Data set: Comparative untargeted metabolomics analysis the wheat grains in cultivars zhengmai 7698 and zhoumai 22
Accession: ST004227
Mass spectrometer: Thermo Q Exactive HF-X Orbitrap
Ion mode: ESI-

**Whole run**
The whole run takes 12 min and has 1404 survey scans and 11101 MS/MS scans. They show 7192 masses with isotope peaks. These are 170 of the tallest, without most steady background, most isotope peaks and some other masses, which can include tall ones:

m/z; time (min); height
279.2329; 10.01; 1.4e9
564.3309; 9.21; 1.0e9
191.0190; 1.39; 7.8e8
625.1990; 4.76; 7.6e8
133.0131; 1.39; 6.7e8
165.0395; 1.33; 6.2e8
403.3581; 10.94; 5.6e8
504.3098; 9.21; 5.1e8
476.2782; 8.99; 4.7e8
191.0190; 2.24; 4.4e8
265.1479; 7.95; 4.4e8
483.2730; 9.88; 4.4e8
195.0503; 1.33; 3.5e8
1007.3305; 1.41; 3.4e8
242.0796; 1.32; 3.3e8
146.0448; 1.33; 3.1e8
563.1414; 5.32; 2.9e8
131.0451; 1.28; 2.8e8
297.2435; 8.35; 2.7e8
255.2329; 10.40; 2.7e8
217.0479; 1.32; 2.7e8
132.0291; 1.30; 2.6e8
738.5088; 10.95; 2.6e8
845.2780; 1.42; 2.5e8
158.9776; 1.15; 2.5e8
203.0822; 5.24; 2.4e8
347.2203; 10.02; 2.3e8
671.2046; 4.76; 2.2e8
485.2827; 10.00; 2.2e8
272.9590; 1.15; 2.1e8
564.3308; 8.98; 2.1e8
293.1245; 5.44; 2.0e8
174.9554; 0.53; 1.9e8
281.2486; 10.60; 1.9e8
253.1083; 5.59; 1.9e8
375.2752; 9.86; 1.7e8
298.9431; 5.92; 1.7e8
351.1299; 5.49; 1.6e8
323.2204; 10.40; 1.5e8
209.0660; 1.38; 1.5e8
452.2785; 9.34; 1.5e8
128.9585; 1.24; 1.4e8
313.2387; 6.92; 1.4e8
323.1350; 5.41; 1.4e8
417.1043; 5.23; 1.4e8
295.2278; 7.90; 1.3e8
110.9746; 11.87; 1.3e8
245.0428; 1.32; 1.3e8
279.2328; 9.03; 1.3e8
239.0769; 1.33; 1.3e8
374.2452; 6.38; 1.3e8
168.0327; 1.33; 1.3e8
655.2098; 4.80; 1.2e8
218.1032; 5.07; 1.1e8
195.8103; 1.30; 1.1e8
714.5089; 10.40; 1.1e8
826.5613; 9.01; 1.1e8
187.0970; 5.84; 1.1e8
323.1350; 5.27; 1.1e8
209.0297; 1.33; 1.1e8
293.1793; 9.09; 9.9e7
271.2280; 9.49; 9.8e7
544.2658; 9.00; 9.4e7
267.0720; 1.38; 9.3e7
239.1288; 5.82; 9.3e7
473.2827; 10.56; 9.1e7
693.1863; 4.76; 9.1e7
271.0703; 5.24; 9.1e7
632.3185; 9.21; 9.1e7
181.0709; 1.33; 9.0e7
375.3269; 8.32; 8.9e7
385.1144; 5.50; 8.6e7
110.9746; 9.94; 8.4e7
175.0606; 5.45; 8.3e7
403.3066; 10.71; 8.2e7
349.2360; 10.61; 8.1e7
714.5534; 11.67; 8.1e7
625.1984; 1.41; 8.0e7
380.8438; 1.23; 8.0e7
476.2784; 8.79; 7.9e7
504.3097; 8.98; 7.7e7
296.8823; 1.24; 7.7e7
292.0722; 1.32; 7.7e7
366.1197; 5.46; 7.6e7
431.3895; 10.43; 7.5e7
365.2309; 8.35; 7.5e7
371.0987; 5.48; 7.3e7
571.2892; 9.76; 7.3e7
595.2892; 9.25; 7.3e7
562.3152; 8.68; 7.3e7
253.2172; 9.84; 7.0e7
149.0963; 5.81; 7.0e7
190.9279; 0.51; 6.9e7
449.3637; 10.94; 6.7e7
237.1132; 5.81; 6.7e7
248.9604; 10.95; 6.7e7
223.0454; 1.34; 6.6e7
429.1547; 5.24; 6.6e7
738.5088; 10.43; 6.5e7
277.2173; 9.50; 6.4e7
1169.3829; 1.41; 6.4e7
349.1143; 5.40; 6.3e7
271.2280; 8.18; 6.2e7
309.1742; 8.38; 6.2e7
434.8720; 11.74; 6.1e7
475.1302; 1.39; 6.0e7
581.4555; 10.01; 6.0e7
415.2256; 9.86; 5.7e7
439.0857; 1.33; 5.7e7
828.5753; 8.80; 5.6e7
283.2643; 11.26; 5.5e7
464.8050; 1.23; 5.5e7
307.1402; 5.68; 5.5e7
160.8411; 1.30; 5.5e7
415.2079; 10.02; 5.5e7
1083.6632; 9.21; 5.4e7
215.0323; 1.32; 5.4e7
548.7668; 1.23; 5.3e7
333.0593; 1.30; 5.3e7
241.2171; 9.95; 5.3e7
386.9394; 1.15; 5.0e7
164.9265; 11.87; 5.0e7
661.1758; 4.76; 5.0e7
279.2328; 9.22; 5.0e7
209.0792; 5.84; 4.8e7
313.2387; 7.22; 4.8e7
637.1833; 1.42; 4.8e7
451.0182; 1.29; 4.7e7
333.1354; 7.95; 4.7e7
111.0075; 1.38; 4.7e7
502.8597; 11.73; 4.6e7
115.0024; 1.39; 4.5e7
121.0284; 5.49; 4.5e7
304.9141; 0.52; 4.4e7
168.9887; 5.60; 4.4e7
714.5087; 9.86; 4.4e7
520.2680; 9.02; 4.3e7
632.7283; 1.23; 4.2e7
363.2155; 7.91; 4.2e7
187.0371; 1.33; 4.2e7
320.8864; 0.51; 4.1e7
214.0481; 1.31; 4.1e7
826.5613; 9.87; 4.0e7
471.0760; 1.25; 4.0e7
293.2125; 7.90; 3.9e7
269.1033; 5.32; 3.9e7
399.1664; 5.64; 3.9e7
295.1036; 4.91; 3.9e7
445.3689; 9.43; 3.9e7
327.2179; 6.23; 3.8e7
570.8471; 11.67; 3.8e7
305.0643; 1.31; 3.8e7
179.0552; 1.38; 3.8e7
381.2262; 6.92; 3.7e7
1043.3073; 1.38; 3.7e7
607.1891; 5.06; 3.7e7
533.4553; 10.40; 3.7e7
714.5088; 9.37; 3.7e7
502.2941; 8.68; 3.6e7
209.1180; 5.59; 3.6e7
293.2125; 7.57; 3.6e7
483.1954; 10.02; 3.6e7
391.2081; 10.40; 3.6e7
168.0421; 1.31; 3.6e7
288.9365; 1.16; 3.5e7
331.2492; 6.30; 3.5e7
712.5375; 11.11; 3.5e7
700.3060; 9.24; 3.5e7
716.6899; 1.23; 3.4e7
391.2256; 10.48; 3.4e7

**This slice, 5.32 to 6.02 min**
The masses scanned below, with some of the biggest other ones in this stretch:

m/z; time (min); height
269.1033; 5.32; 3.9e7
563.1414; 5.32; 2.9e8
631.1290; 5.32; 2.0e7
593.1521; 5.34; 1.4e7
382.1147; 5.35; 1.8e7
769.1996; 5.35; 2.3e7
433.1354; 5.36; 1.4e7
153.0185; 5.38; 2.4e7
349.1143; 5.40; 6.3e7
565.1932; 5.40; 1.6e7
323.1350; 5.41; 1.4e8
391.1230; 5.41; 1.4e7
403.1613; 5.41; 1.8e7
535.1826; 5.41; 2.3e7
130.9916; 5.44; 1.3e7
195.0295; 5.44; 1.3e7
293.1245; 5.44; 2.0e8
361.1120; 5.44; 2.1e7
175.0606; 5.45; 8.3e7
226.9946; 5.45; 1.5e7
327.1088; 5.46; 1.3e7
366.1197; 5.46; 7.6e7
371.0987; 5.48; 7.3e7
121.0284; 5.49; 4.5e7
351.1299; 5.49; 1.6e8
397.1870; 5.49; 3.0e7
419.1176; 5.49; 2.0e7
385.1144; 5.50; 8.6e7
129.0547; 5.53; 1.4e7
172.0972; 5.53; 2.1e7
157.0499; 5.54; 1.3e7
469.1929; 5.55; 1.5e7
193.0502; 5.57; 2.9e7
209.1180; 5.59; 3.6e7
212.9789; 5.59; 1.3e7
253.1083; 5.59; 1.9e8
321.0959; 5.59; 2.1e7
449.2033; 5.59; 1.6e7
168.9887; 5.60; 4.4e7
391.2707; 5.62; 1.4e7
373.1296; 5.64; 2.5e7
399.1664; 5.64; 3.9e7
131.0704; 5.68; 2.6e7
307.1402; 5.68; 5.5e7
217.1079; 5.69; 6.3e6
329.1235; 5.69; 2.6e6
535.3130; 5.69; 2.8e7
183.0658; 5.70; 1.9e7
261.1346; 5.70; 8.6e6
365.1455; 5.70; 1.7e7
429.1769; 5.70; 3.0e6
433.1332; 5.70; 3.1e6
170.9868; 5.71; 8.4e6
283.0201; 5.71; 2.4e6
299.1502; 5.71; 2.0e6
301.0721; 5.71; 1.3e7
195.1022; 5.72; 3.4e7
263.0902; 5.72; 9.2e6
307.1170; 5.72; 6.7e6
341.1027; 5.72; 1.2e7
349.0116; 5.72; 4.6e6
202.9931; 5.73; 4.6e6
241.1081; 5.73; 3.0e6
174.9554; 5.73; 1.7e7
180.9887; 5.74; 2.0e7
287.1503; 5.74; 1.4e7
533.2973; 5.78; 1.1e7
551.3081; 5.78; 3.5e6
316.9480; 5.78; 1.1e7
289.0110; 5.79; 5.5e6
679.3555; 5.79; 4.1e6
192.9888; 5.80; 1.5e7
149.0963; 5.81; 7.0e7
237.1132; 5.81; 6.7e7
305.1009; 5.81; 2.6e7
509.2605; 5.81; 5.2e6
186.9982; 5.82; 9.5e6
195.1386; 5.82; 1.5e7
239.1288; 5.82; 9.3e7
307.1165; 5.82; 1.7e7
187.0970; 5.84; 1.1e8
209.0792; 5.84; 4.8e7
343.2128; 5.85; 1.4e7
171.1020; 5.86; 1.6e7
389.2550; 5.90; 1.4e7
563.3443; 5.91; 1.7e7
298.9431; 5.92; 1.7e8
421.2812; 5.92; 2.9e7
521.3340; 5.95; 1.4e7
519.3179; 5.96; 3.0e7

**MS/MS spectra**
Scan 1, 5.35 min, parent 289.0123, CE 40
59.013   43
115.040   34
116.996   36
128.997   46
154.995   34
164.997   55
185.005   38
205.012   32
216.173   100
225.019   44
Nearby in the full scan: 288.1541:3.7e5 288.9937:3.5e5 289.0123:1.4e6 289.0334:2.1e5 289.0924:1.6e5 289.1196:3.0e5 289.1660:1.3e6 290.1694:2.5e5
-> Unknown. The spectrum may be mixed.

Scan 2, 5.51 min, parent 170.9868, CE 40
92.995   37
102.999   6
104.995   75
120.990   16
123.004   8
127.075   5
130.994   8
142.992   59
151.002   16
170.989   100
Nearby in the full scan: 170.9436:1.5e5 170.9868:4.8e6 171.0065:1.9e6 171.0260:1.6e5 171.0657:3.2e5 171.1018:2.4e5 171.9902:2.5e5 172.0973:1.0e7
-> Precursor loses CO to 142.992.

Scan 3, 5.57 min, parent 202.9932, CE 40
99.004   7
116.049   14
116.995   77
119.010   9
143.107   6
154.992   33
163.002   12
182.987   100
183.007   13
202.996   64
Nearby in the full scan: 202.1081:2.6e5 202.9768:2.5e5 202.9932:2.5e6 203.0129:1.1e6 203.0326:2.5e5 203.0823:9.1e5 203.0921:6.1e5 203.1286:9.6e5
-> Unknown. The spectrum may be mixed.

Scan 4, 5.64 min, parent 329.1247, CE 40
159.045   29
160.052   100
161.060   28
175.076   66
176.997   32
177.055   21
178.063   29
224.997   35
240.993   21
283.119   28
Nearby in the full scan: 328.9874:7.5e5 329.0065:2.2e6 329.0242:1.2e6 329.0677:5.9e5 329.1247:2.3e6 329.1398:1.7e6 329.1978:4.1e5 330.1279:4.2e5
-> Best ion formula, uncertain: C15H21O8-. The spectrum may be mixed.

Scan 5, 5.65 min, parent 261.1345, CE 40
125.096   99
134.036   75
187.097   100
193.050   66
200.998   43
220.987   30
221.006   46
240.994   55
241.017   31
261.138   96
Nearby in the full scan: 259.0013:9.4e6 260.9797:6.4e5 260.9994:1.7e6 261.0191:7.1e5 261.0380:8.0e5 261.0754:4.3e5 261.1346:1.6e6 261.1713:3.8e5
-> No annotation. The spectrum may be mixed.

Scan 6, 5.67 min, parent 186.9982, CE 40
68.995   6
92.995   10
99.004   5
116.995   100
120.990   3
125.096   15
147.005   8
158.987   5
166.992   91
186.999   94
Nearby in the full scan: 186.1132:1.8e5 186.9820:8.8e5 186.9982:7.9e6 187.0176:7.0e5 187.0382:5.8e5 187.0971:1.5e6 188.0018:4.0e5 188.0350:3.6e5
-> Best ion formula, uncertain: C6HF6-.
Fragment ions: 68.995: CF3-; 92.995: C3F3- (loss of C3HF3); 99.004: C5HF2- (loss of CF4); 116.995: C5F3- (loss of CHF3); 166.992: C6F5- (loss of HF); 186.999: C6HF6- (precursor)

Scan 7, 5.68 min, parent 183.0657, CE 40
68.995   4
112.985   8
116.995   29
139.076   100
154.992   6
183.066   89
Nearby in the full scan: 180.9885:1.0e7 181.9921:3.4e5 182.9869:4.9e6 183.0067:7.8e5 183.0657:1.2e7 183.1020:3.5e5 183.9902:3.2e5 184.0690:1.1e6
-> Ranked ion formulas (unconfirmed): C9H11O4- 0.69. Top candidate: [M-H]- of C9H12O4. Precursor loses CO2 to 139.076.

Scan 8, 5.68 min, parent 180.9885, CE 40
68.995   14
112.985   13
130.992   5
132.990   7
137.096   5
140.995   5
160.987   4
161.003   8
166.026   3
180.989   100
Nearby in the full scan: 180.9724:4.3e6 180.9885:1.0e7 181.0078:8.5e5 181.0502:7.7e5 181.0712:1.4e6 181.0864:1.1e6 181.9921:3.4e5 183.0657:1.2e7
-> Best ion formula, uncertain: C4F7-. This ion alone may not settle the call.

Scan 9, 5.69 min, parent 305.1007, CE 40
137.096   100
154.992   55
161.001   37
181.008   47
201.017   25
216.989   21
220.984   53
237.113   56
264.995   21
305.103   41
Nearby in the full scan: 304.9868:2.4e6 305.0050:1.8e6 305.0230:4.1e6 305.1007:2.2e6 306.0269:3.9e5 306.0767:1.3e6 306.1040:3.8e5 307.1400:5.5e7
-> The ion is C14H18NaO6-. This ion alone may not settle the call. The spectrum may be mixed.

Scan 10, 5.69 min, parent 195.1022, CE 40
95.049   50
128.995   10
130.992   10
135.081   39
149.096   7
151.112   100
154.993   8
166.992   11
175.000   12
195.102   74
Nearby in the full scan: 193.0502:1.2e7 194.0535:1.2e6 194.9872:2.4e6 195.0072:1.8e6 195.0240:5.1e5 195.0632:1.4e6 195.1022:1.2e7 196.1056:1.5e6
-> Best ion formula, uncertain: C11H15O3-.
Fragment ions: 95.049: C6H7O-; 135.081: C9H11O- (loss of C2H4O2); 149.096: C10H13O- (loss of CH2O2); 151.112: C10H15O- (loss of CO2); 195.102: C11H15O3- (precursor)

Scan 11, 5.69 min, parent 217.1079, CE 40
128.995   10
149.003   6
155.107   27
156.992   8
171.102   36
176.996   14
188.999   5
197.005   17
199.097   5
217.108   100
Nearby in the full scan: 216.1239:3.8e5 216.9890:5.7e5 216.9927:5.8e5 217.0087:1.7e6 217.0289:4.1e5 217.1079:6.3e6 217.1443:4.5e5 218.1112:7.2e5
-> The ion is C10H17O5-.
Fragment ions: 155.107: C9H15O2- (loss of CH2O3); 171.102: C9H15O3- (loss of CH2O2); 199.097: C10H15O4- (loss of H2O); 217.108: C10H17O5- (precursor)

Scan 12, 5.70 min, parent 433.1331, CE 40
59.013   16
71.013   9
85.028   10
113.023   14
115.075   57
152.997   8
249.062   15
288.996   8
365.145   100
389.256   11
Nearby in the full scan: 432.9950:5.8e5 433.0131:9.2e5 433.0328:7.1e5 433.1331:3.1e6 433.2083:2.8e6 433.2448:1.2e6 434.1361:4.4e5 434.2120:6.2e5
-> Best ion formula, uncertain: C16H26NaO12-. This ion alone may not settle the call. The spectrum may be mixed.

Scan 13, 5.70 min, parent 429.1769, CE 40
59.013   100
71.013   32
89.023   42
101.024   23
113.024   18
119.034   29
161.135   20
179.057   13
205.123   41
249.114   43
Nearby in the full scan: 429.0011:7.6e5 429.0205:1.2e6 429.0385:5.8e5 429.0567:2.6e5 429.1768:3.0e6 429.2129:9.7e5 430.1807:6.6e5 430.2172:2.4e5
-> Best ion formula, uncertain: C20H29O10-. This scan alone may not settle the call. The spectrum may be mixed.
Fragment ions: 59.013: C2H3O2-; 71.013: C3H3O2-; 89.023: C3H5O3-; 101.024: C4H5O3-; 113.024: C5H5O3-; 119.034: C4H7O4-

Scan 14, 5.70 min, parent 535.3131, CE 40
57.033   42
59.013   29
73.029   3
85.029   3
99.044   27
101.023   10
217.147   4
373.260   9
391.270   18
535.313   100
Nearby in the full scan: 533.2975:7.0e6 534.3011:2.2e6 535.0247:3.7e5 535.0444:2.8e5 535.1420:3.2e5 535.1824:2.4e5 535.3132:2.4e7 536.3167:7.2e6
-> Ranked ion formulas (unconfirmed): C27H43N4O7- 0.10.

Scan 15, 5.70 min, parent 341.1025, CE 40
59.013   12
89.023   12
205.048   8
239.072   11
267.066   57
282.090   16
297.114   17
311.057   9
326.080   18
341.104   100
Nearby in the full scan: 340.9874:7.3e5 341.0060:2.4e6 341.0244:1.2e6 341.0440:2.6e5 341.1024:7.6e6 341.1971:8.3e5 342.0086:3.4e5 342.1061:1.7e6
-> Not annotated.

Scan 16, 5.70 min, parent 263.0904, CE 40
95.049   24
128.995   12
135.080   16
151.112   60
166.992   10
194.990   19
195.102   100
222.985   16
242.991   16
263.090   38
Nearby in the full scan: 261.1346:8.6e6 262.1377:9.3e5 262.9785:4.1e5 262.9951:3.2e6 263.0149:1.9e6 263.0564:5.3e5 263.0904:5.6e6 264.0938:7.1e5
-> Appears at about the same time as scan 10, and the two masses fit one molecule, C11H16O3, as [M-H]- there and [M-H+HCOONa]- here. Without that clue: Best ion formula, uncertain: C14H15O5-. The spectrum may be mixed.

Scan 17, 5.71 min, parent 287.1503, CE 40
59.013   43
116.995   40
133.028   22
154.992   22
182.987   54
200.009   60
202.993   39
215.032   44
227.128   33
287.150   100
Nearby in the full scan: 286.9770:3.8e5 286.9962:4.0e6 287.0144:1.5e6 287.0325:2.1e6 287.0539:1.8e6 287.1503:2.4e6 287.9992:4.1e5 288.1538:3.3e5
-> Precursor loses C2H4O2 to 227.128. The spectrum may be mixed.

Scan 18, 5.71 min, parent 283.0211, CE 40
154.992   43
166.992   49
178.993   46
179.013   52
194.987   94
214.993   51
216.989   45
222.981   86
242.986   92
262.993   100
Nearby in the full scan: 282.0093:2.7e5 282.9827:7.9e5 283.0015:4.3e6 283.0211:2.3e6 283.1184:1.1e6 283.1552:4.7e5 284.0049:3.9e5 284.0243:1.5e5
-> Best ion formula, uncertain: C8H6F7O3-. The spectrum may be mixed.
Fragment ions: 178.993: C4HF6O-; 179.013: C4H4F5O2-; 194.987: C4HF6O2- (loss of C4H5FO); 222.981: C5HF6O3- (loss of C3H5F)

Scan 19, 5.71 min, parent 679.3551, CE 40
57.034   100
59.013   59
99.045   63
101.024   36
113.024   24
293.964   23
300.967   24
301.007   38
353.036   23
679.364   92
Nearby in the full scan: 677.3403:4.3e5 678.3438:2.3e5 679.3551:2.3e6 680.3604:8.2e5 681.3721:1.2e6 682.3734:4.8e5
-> No confident match or formula.

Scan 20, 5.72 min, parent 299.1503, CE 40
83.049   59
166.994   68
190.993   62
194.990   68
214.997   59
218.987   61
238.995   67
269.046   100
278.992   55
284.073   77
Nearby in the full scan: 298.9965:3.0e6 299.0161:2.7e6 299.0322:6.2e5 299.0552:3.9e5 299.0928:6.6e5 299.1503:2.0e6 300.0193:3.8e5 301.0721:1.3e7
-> Unknown. The spectrum may be mixed.

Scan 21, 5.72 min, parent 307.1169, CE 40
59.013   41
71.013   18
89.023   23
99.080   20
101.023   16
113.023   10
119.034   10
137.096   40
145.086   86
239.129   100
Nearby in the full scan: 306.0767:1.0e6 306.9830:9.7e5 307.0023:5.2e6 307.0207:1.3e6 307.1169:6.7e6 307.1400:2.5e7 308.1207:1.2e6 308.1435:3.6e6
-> Likely formula C13H20O4 ([M-H+HCOONa]-, ion C14H20NaO6-). This ion alone may not settle the call. The spectrum may be mixed.
Fragment ions: 59.013: C2H3O2-; 71.013: C3H3O2-; 89.023: C3H5O3-; 99.080: C6H11O-; 101.023: C4H5O3-; 113.023: C5H5O3-; 119.034: C4H7O4-; 137.096: C9H13O-; 145.086: C7H13O3-

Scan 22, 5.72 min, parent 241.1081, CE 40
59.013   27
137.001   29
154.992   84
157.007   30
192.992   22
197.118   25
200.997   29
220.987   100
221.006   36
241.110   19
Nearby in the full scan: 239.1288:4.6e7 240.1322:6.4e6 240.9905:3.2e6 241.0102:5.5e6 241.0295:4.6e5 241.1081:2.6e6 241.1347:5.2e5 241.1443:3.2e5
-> Comes out with scan 10, and the two masses fit one molecule, C11H16O3, as [M-H]- there and [M+HCOO]- here. So this ion is probably C12H17O5-.

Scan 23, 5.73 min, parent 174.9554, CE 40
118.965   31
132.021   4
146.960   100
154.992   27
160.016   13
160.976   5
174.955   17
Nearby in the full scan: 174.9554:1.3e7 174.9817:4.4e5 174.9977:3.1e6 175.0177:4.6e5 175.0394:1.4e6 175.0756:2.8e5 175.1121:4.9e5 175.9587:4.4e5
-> Likely inorganic or metal-containing ion.

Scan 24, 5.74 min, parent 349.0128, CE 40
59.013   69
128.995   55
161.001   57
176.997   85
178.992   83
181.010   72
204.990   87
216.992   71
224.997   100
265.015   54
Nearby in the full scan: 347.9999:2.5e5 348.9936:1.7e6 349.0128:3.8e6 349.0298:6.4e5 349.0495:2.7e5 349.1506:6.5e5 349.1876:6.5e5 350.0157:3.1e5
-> Not annotated. The spectrum may be mixed.

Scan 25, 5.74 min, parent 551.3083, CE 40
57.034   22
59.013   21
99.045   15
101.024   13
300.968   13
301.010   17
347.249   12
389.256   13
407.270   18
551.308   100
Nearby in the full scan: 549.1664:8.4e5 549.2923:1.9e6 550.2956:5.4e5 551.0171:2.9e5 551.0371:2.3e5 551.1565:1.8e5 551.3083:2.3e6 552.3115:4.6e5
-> No confident match or formula.

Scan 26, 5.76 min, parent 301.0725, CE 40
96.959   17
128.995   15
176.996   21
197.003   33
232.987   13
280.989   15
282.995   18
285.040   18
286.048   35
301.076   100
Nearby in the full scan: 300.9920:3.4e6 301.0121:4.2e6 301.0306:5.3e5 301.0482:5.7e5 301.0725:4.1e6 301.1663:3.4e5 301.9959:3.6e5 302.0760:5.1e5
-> Unassigned. The spectrum may be mixed.

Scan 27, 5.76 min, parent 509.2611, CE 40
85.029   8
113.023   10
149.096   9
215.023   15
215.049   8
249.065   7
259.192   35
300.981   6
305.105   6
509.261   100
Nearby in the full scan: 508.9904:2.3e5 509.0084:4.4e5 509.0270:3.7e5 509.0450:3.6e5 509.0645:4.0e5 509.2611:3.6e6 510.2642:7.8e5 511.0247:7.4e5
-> No confident match or formula.

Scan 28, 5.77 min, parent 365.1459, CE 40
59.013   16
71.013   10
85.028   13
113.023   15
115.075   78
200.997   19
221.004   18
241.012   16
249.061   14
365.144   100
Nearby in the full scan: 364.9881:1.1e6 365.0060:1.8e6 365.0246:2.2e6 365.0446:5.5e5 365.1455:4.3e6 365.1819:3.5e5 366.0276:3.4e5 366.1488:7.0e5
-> The ion is C15H25O10-.
Fragment ions: 59.013: C2H3O2-; 71.013: C3H3O2-; 85.028: C4H5O2-; 113.023: C5H5O3-; 115.075: C6H11O2-; 365.144: C15H25O10- (precursor)

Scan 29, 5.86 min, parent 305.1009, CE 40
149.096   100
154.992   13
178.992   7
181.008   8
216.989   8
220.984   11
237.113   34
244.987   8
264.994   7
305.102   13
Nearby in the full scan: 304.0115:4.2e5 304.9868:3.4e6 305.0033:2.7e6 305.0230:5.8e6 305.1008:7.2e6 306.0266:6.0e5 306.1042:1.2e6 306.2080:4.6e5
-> Likely formula C13H18O4 ([M-H+HCOONa]-, ion C14H18NaO6-). This ion alone may not settle the call.
Fragment ions: 149.096: C10H13O-; 305.102: C14H18NaO6- (precursor)

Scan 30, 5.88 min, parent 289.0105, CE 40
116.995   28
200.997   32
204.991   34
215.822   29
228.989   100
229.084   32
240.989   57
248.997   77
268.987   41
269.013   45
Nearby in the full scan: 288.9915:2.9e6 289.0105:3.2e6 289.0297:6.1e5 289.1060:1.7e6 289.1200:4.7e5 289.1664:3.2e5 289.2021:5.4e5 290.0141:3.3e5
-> Not annotated. The spectrum may be mixed.

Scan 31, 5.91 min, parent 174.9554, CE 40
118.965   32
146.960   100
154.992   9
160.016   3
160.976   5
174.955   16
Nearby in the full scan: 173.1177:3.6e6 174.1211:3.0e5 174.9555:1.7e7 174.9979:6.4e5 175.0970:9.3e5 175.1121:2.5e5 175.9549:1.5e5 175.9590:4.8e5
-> Likely calcium adduct ion: CaC3H3O6-.

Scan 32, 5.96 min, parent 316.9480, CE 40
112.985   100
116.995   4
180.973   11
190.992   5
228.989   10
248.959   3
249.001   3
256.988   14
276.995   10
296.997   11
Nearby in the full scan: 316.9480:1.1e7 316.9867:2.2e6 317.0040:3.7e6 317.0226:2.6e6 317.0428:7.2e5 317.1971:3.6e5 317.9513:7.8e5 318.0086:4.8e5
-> Likely salt cluster ion: C5HO6F6Na2-. This scan alone may not settle the call.

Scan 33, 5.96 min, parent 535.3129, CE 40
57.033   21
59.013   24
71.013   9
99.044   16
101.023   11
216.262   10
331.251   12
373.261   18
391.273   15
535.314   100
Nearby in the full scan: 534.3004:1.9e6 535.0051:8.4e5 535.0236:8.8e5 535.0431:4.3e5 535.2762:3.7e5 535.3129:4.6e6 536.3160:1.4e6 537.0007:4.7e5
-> Unknown.

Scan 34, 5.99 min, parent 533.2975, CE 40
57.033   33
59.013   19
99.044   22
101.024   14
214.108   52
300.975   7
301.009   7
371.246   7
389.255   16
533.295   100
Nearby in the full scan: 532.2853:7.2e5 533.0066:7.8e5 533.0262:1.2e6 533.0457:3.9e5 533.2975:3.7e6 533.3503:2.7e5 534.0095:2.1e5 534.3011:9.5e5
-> Best ion formula, uncertain: C26H45O11-.

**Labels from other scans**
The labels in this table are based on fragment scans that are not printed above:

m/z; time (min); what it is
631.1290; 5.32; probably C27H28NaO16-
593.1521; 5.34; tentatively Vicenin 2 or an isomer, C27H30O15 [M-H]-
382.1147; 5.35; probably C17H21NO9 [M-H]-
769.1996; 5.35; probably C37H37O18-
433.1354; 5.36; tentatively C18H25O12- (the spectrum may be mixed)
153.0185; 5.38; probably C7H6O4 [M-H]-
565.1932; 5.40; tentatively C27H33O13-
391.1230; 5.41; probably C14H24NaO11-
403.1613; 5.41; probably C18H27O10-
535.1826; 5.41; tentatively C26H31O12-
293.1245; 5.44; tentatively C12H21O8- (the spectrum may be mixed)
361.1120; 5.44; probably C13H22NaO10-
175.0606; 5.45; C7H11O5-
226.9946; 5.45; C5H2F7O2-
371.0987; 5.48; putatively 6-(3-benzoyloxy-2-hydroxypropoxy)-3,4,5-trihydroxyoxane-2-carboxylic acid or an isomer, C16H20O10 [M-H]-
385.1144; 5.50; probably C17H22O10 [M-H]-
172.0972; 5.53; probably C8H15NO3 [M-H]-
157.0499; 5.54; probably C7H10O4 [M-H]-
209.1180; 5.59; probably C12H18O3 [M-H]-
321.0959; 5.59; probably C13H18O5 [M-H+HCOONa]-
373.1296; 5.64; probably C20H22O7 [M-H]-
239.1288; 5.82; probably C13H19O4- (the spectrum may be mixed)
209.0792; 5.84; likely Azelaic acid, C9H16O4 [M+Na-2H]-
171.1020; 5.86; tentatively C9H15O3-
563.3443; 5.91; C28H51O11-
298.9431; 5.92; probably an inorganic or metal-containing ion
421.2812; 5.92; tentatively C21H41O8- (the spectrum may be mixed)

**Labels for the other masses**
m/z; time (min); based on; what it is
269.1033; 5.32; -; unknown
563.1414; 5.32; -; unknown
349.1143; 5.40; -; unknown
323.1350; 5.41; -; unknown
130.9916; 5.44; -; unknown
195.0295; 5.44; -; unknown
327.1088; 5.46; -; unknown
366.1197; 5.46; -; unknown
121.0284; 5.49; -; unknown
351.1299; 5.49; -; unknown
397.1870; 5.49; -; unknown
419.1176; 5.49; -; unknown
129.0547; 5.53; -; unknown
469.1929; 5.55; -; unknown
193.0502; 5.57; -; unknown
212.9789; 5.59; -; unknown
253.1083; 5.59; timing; probably [M-H]- of the molecule that gives 321.0959 (C13H18O5)
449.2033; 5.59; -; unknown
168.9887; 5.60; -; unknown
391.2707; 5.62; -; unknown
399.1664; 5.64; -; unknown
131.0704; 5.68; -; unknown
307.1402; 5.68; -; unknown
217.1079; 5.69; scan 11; C10H17O5-
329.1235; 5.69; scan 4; tentatively C15H21O8- (the spectrum may be mixed)
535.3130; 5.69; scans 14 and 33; unknown
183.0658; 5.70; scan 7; unknown
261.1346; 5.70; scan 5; unknown
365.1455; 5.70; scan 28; C15H25O10-
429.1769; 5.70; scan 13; tentatively C20H29O10- (the spectrum may be mixed)
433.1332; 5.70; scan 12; tentatively C16H26NaO12- (the spectrum may be mixed)
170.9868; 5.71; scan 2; unknown
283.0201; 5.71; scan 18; tentatively C8H6F7O3- (the spectrum may be mixed)
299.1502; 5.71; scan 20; unknown
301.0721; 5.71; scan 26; unknown
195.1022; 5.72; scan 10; tentatively C11H15O3-, which with 241.1081 and 263.0902 fits [M-H]- of C11H16O3
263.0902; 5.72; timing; probably [M-H+HCOONa]- of the molecule that gives 195.1022 (tentatively C11H16O3)
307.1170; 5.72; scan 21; probably C13H20O4 [M-H+HCOONa]- (the spectrum may be mixed)
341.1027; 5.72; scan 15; unknown
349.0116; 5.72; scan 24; unknown
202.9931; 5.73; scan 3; unknown
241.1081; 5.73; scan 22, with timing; probably [M+HCOO]- of the molecule that gives 195.1022 (tentatively C11H16O3)
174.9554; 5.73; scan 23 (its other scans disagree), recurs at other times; probably an inorganic or metal-containing ion (perhaps background, or a peak's tail)
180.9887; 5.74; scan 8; tentatively C4F7-
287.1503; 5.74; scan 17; unknown
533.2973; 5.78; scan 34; tentatively C26H45O11-
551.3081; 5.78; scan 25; unknown
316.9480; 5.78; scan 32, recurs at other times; probably a salt cluster ion (perhaps background, or a peak's tail)
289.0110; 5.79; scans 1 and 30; unknown
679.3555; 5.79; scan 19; unknown
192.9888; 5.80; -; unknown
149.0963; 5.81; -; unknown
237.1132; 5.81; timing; probably [M-H]- of the molecule that gives 305.1009 (C13H18O4)
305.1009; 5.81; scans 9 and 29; probably C13H18O4 [M-H+HCOONa]-
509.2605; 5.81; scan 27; unknown
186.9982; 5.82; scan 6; tentatively C6HF6-
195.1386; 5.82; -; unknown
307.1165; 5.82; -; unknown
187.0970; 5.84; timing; probably [M-H]- of the molecule that gives 209.0792 (likely Azelaic acid)
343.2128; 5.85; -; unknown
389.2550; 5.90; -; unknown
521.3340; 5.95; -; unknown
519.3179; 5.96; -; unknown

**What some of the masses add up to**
- At 5.59 min, 2 masses probably come from one molecule, C13H18O5: 321.0959 [M-H+HCOONa]- and 253.1083 [M-H]-.
- At 5.72 min, 3 masses probably come from one molecule, C11H16O3: 195.1022 [M-H]-, 241.1081 [M+HCOO]- and 263.0902 [M-H+HCOONa]-.
- At 5.81 min, 2 masses probably come from one molecule, C13H18O4: 305.1009 [M-H+HCOONa]- and 237.1132 [M-H]-.
- At 5.84 min, 2 masses probably come from one molecule, likely Azelaic acid (C9H16O4): 209.0792 [M+Na-2H]- and 187.0970 [M-H]-.